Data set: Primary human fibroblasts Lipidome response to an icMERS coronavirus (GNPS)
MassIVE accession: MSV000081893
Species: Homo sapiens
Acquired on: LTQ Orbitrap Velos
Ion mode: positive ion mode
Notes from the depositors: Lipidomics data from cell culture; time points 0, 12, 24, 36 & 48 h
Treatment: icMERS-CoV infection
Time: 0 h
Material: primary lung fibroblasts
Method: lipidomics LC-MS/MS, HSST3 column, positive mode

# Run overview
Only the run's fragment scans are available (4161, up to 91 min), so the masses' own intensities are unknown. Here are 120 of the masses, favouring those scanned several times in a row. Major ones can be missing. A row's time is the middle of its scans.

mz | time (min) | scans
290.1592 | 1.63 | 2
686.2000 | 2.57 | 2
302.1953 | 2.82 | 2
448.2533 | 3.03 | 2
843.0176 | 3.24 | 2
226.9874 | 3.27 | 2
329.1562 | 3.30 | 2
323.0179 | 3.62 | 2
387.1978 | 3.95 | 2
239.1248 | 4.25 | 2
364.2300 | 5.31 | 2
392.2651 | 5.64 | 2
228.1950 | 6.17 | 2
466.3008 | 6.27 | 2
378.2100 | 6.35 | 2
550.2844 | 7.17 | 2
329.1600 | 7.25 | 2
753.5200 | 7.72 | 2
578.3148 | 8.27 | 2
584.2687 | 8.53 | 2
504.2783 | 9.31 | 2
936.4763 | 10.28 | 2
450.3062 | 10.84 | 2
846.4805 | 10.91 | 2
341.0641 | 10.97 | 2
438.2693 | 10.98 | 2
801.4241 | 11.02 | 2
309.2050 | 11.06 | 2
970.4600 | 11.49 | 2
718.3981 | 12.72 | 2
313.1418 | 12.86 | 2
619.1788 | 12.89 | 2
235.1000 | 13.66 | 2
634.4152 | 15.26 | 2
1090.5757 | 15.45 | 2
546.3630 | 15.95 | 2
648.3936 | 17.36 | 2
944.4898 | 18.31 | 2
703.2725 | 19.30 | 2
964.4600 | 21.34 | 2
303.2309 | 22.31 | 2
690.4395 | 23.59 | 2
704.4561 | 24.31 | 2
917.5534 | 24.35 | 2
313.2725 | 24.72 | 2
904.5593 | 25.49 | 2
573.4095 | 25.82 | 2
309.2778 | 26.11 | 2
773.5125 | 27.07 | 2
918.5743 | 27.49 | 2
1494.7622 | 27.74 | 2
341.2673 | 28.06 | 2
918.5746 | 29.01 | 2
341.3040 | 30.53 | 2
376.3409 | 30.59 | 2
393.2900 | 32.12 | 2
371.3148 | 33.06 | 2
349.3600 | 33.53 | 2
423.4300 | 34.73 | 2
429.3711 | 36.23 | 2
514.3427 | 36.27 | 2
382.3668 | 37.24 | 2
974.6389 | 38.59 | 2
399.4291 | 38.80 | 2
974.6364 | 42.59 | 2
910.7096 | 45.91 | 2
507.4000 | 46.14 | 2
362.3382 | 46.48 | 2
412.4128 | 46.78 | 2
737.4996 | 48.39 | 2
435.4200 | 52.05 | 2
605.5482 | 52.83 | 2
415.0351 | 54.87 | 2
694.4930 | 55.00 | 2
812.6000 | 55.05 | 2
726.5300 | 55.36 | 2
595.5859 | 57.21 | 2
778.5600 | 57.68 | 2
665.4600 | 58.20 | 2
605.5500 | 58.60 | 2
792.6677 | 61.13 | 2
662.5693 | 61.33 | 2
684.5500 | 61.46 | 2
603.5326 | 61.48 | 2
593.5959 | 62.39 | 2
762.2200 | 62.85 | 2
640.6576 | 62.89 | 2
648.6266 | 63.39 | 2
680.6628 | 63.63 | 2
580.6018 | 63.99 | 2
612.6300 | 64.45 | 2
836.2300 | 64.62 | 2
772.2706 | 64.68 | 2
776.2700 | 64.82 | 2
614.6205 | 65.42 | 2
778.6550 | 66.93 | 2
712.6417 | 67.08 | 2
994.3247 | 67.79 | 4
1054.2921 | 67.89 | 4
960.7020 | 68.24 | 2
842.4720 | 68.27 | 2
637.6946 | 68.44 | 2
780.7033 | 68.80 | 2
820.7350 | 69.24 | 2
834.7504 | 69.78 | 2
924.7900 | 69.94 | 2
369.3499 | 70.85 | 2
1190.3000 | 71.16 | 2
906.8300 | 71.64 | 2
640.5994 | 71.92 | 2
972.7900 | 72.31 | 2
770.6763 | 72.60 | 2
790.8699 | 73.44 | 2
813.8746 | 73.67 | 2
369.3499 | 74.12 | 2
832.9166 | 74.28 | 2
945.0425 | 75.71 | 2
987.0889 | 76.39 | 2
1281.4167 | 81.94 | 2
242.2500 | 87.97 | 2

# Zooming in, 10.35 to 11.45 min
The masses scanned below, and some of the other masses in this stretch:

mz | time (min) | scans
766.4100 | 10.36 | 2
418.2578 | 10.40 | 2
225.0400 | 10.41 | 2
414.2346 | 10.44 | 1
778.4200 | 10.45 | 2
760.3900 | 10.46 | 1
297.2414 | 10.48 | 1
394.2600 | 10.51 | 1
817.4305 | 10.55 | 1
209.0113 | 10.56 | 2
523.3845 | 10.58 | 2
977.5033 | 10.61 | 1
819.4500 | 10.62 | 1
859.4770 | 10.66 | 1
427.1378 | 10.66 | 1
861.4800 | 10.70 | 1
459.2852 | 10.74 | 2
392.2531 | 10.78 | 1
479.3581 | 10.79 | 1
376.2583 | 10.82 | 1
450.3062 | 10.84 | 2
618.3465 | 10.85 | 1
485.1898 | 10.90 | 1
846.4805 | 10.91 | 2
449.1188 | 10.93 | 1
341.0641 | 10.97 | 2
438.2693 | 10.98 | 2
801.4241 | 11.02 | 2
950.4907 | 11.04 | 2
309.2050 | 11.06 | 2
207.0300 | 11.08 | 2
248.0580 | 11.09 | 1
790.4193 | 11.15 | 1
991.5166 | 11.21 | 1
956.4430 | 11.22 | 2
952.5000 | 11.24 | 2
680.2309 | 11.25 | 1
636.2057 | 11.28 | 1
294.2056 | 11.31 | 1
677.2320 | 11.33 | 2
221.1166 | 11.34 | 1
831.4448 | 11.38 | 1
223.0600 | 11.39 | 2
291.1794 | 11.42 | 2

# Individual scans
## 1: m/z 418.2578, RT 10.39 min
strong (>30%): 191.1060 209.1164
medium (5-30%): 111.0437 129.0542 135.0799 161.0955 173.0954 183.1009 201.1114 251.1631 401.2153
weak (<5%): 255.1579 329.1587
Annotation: Ion C24H36NO5+, likely [M+NH4]+ of C24H32O5; structure open. Likely class: Benzene and substituted derivatives.
Peaks: 111.0437: C6H7O2+; 129.0542: C6H9O3+; 135.0799: C9H11O+; 161.0955: C11H13O+; 173.0954: C12H13O+; 183.1009: C10H15O3+; 191.1060: C12H15O2+; 201.1114: C10H17O4+; 209.1164: C12H17O3+; 251.1631: C15H23O3+
Structure candidates for C24H32O5 [M+NH4]+, most likely first: CCCOCC(O)COc1ccc(C(C)(C)c2ccc(OCC3CO3)cc2)cc1 (0.27); CC(C)OCC(O)COc1ccc(C(C)(C)c2ccc(OCC3CO3)cc2)cc1 (in silico) (0.16); something else (0.57)

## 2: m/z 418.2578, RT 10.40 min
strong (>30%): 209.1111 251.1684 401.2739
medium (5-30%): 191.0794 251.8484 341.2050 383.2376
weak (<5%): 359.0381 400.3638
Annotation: Ion formula C24H36NO5+; adduct and structure open. This scan alone may not settle the call. Some main peaks are unassigned, so the spectrum may be mixed.

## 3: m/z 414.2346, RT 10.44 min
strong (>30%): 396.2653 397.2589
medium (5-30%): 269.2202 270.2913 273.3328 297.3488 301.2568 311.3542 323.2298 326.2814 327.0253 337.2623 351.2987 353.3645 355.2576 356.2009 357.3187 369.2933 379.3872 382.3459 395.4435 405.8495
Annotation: Ion formula probably C21H33N3NaO4+. This ion alone may not settle the call.

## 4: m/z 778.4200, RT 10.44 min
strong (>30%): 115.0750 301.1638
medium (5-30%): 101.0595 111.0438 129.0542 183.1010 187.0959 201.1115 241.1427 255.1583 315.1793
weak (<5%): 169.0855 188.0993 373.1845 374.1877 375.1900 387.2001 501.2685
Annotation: Ion formula probably C37H64NO16+.
Peaks: 101.0595: C5H9O2+; 111.0438: C6H7O2+; 115.0750: C6H11O2+; 129.0542: C6H9O3+; 183.1010: C10H15O3+; 187.0959: C9H15O4+; 201.1115: C10H17O4+; 241.1427: C13H21O4+; 255.1583: C14H23O4+; 301.1638: C15H25O6+; 315.1793: C16H27O6+; 387.2001: C19H31O8+; 501.2685: C25H41O10+

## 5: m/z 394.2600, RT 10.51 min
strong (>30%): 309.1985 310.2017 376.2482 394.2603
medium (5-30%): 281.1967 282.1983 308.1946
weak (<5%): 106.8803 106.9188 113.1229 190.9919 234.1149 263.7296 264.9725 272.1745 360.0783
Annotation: Tentative formulas, best first: C21H37N3O2P+, score 0.17; C22H37ClN3O+, score 0.09.

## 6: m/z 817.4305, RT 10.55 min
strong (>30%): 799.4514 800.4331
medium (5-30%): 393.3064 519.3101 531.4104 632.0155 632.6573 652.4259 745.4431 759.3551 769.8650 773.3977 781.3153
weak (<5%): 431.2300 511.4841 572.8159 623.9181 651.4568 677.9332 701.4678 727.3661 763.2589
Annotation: Ion formula probably C42H66NaO14+.
Peaks: 519.3101: C24H48NaO10+; 759.3551: C38H56NaO14+ loss of C4H10; 800.4331: C42H65NaO13+•

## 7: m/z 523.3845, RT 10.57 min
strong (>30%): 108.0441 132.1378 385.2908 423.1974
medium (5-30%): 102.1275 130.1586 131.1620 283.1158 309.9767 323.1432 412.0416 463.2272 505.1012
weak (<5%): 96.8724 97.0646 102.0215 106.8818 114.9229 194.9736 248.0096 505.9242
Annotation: Small ions: 132.1378 C7H18NO+, 130.1586 C8H20N+, 102.1275 C6H16N+.

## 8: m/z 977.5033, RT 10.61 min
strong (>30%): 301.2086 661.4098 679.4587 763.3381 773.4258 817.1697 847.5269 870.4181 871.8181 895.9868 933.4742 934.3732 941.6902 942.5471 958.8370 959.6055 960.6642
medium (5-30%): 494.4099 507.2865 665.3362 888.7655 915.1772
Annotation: Ion formula probably C46H77N2O20+. This ion alone may not settle the call.

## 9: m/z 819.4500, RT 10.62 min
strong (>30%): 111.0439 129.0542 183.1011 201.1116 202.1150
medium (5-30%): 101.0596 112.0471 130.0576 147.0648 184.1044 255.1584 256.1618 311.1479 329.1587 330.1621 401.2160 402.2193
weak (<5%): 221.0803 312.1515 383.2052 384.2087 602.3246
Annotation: Small ions: 111.0439 C6H7O2+, 101.0596 C5H9O2+.

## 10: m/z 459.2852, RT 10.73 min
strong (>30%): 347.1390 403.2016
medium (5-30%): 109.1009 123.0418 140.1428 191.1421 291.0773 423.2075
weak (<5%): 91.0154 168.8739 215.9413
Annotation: Small ions: 140.1428 C9H18N+, 109.1009 C8H13+.

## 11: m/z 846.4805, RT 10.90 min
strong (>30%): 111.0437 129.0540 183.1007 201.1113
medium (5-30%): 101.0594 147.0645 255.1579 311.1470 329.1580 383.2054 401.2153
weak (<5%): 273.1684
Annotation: Ion formula probably C42H72NO16+.
Peaks: 101.0594: C5H9O2+; 111.0437: C6H7O2+; 129.0540: C6H9O3+; 147.0645: C6H11O4+; 183.1007: C10H15O3+; 201.1113: C10H17O4+; 255.1579: C14H23O4+; 311.1470: C16H23O6+; 329.1580: C16H25O7+; 383.2054: C20H31O7+; 401.2153: C20H33O8+

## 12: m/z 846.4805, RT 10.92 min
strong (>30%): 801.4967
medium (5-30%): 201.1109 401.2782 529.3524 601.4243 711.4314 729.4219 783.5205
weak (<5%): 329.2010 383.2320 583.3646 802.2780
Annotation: Ion formula probably C42H72NO16+. This scan alone may not settle the call. Some main peaks are unassigned, so the spectrum may be mixed.

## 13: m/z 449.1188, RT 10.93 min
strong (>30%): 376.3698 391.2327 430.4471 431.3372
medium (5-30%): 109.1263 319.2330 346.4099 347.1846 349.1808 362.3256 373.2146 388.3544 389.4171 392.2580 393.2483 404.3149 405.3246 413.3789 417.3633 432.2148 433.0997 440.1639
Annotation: Ion formula probably C23H22NaO8+.

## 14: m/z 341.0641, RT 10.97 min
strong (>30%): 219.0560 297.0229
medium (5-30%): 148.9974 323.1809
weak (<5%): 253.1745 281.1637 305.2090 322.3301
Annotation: Ion formula C18H13O7+; adduct and structure open. This scan alone may not settle the call. Some main peaks are unassigned, so the spectrum may be mixed.

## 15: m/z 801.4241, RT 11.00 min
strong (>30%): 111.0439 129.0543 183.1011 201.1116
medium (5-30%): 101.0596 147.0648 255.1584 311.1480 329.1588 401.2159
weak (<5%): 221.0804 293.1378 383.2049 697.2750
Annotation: Ion formula probably C40H65O16+.
Peaks: 101.0596: C5H9O2+; 111.0439: C6H7O2+; 129.0543: C6H9O3+; 147.0648: C6H11O4+; 183.1011: C10H15O3+; 201.1116: C10H17O4+; 255.1584: C14H23O4+; 311.1480: C16H23O6+; 329.1588: C16H25O7+; 401.2159: C20H33O8+
Structure candidates, most likely first: (AA-BD)2 cylic, O=C1CCCCC(=O)OCCCCOC(=O)CCCCC(=O)OCCCCO1 as [2M+H]+ (0.17); O=C1CCCCC(=O)OCCCCOC(=O)CCCCC(=O)OCCCCOC(=O)CCCCC(=O)OCCCCOC(=O)CCCCC(=O)OCCCCO1 as [M+H]+ (0.11); CC1COC(=O)CCCCC(=O)OCC(C)COC(=O)CCCCC(=O)OC1 as [2M+H]+ (in silico) (0.03); CC1OC(=O)CCCCC(=O)OC(C)C(C)OC(=O)CCCCC(=O)OC1C as [2M+H]+ (in silico) (0.03); something else (0.66)

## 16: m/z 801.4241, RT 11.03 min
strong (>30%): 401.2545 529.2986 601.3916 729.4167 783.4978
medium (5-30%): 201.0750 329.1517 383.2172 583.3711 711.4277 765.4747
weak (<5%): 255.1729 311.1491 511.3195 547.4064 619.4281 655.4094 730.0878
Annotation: Ion formula probably C40H65O16+. This scan alone may not settle the call.
Peaks: 201.0750: C9H13O5+; 329.1517: C23H21O2+; 401.2545: C21H37O7+; 529.2986: C27H45O10+; 601.3916: C32H57O10+; 711.4277: C38H63O12+ loss of C2H2O4
Structure candidates, most likely first: (AA-BD)2 cylic, O=C1CCCCC(=O)OCCCCOC(=O)CCCCC(=O)OCCCCO1 as [2M+H]+ (0.12); O=C1CCCCC(=O)OCCCCOC(=O)CCCCC(=O)OCCCCOC(=O)CCCCC(=O)OCCCCOC(=O)CCCCC(=O)OCCCCO1 as [M+H]+ (0.08); something else (0.80)

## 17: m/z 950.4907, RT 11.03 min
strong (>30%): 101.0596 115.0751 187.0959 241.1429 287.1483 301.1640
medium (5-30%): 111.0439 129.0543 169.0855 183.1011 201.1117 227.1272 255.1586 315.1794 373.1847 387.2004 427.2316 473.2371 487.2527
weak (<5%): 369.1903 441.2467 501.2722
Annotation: Ion formula probably C45H76NO20+.
Peaks: 101.0596: C5H9O2+; 111.0439: C6H7O2+; 115.0751: C6H11O2+; 129.0543: C6H9O3+; 169.0855: C9H13O3+; 183.1011: C10H15O3+; 187.0959: C9H15O4+; 201.1117: C10H17O4+; 227.1272: C12H19O4+; 241.1429: C13H21O4+; 255.1586: C14H23O4+; 287.1483: C14H23O6+; 301.1640: C15H25O6+; 315.1794: C16H27O6+; 373.1847: C18H29O8+; 387.2004: C19H31O8+; 427.2316: C22H35O8+; 473.2371: C23H37O10+; 487.2527: C24H39O10+

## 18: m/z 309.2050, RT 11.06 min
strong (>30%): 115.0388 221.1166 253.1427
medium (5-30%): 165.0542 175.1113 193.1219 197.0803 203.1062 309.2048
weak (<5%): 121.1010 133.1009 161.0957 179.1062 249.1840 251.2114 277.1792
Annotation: Ion formula C18H29O4+; adduct and structure open.
Peaks: 115.0388: C5H7O3+; 133.1009: C10H13+; 165.0542: C9H9O3+; 175.1113: C12H15O+; 179.1062: C11H15O2+; 193.1219: C12H17O2+; 197.0803: C10H13O4+; 221.1166: C13H17O3+ loss of C5H12O; 253.1427: C14H21O4+ loss of C4H8; 277.1792: C17H25O3+ loss of CH4O; 309.2048: precursor

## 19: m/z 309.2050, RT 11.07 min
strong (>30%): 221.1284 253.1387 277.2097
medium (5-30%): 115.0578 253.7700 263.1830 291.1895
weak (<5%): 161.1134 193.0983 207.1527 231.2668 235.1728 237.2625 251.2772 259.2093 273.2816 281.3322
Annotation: Ion formula C18H29O4+; adduct and structure open. This scan alone may not settle the call. Some main peaks are unassigned, so the spectrum may be mixed.

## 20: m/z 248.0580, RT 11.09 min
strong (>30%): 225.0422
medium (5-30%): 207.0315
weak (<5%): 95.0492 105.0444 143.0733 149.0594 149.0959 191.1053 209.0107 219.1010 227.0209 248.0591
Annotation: Likely siloxane background ion.

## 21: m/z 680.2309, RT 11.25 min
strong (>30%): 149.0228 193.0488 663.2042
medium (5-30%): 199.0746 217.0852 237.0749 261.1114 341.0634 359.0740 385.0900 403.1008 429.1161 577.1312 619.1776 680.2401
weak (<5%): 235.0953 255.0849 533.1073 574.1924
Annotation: Ion C35H38NO13+, likely [M+NH4]+ of C35H34O13; structure open.
Peaks: 149.0228: C8H5O3+; 193.0488: C10H9O4+; 199.0746: C13H11O2+; 217.0852: C13H13O3+; 235.0953: C13H15O4+; 237.0749: C12H13O5+; 261.1114: C15H17O4+; 341.0634: C18H13O7+; 359.0740: C18H15O8+; 385.0900: C20H17O8+; 403.1008: C20H19O9+; 429.1161: C22H21O9+; 577.1312: C30H25O12+; 619.1776: C33H31O12+ loss of C2H7NO; 663.2042: C35H35O13+ loss of NH3

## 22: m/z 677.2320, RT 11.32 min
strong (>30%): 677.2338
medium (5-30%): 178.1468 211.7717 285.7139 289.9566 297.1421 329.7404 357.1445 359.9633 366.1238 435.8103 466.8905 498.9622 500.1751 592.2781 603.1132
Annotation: Ion formula probably C35H37N2O12+. This ion alone may not settle the call.

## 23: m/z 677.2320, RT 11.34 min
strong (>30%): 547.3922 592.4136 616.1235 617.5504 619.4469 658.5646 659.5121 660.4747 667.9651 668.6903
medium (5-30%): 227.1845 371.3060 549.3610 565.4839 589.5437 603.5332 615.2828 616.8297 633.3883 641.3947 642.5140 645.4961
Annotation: Ion formula probably C35H37N2O12+. This ion alone may not settle the call. Some main peaks are unassigned, so the spectrum may be mixed.

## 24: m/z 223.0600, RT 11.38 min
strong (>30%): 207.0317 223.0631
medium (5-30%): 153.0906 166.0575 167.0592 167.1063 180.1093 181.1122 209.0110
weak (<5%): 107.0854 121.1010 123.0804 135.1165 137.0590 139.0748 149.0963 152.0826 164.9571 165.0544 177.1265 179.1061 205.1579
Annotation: Likely siloxane background ion.

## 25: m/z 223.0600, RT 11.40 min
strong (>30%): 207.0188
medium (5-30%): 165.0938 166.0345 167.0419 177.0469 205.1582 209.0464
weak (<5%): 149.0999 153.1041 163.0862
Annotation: Likely siloxane background ion. This scan alone may not settle the call.

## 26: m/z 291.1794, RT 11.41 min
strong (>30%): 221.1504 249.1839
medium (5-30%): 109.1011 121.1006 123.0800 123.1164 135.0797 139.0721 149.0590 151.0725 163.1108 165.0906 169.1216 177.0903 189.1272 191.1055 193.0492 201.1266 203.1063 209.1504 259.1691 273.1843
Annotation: Small ions: 123.1164 C9H15+, 109.1011 C8H13+. Tentative formulas, best first: C15H23N4O2+, score 0.09.

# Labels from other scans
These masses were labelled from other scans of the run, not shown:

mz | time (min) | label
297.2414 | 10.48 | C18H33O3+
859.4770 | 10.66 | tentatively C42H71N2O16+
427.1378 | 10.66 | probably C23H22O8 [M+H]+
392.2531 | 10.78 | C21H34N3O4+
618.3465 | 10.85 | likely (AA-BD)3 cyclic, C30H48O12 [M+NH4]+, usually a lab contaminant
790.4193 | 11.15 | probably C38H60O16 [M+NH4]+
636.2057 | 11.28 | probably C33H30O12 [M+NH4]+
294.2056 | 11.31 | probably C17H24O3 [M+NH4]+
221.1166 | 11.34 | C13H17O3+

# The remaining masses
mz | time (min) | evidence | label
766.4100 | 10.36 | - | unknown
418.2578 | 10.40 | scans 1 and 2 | probably C24H32O5 [M+NH4]+
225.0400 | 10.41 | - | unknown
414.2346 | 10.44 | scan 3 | tentatively C21H33N3NaO4+
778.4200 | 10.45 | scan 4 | tentatively C37H64NO16+
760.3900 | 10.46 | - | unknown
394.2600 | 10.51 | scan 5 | unknown
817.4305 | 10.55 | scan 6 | tentatively C42H66NaO14+
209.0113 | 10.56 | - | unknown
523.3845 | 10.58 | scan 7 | unknown
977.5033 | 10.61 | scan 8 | tentatively C46H77N2O20+
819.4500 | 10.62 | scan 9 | unknown
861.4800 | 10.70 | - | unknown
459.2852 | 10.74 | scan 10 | unknown
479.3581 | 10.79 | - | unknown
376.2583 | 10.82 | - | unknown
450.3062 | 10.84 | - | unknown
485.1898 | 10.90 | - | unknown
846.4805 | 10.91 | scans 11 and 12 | tentatively C42H72NO16+
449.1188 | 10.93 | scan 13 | tentatively C23H22NaO8+
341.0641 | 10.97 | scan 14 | probably C18H13O7+ (the spectrum may be mixed)
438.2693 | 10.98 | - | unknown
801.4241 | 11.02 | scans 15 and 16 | tentatively C40H65O16+
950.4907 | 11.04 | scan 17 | tentatively C45H76NO20+
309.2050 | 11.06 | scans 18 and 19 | C18H29O4+
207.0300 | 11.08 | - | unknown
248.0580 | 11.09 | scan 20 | probably a siloxane background ion
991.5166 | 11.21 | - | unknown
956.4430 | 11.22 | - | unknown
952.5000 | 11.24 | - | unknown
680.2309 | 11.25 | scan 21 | probably C35H34O13 [M+NH4]+
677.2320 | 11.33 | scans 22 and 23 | tentatively C35H37N2O12+
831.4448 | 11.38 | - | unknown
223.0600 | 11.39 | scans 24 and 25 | probably a siloxane background ion
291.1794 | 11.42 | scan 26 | unknown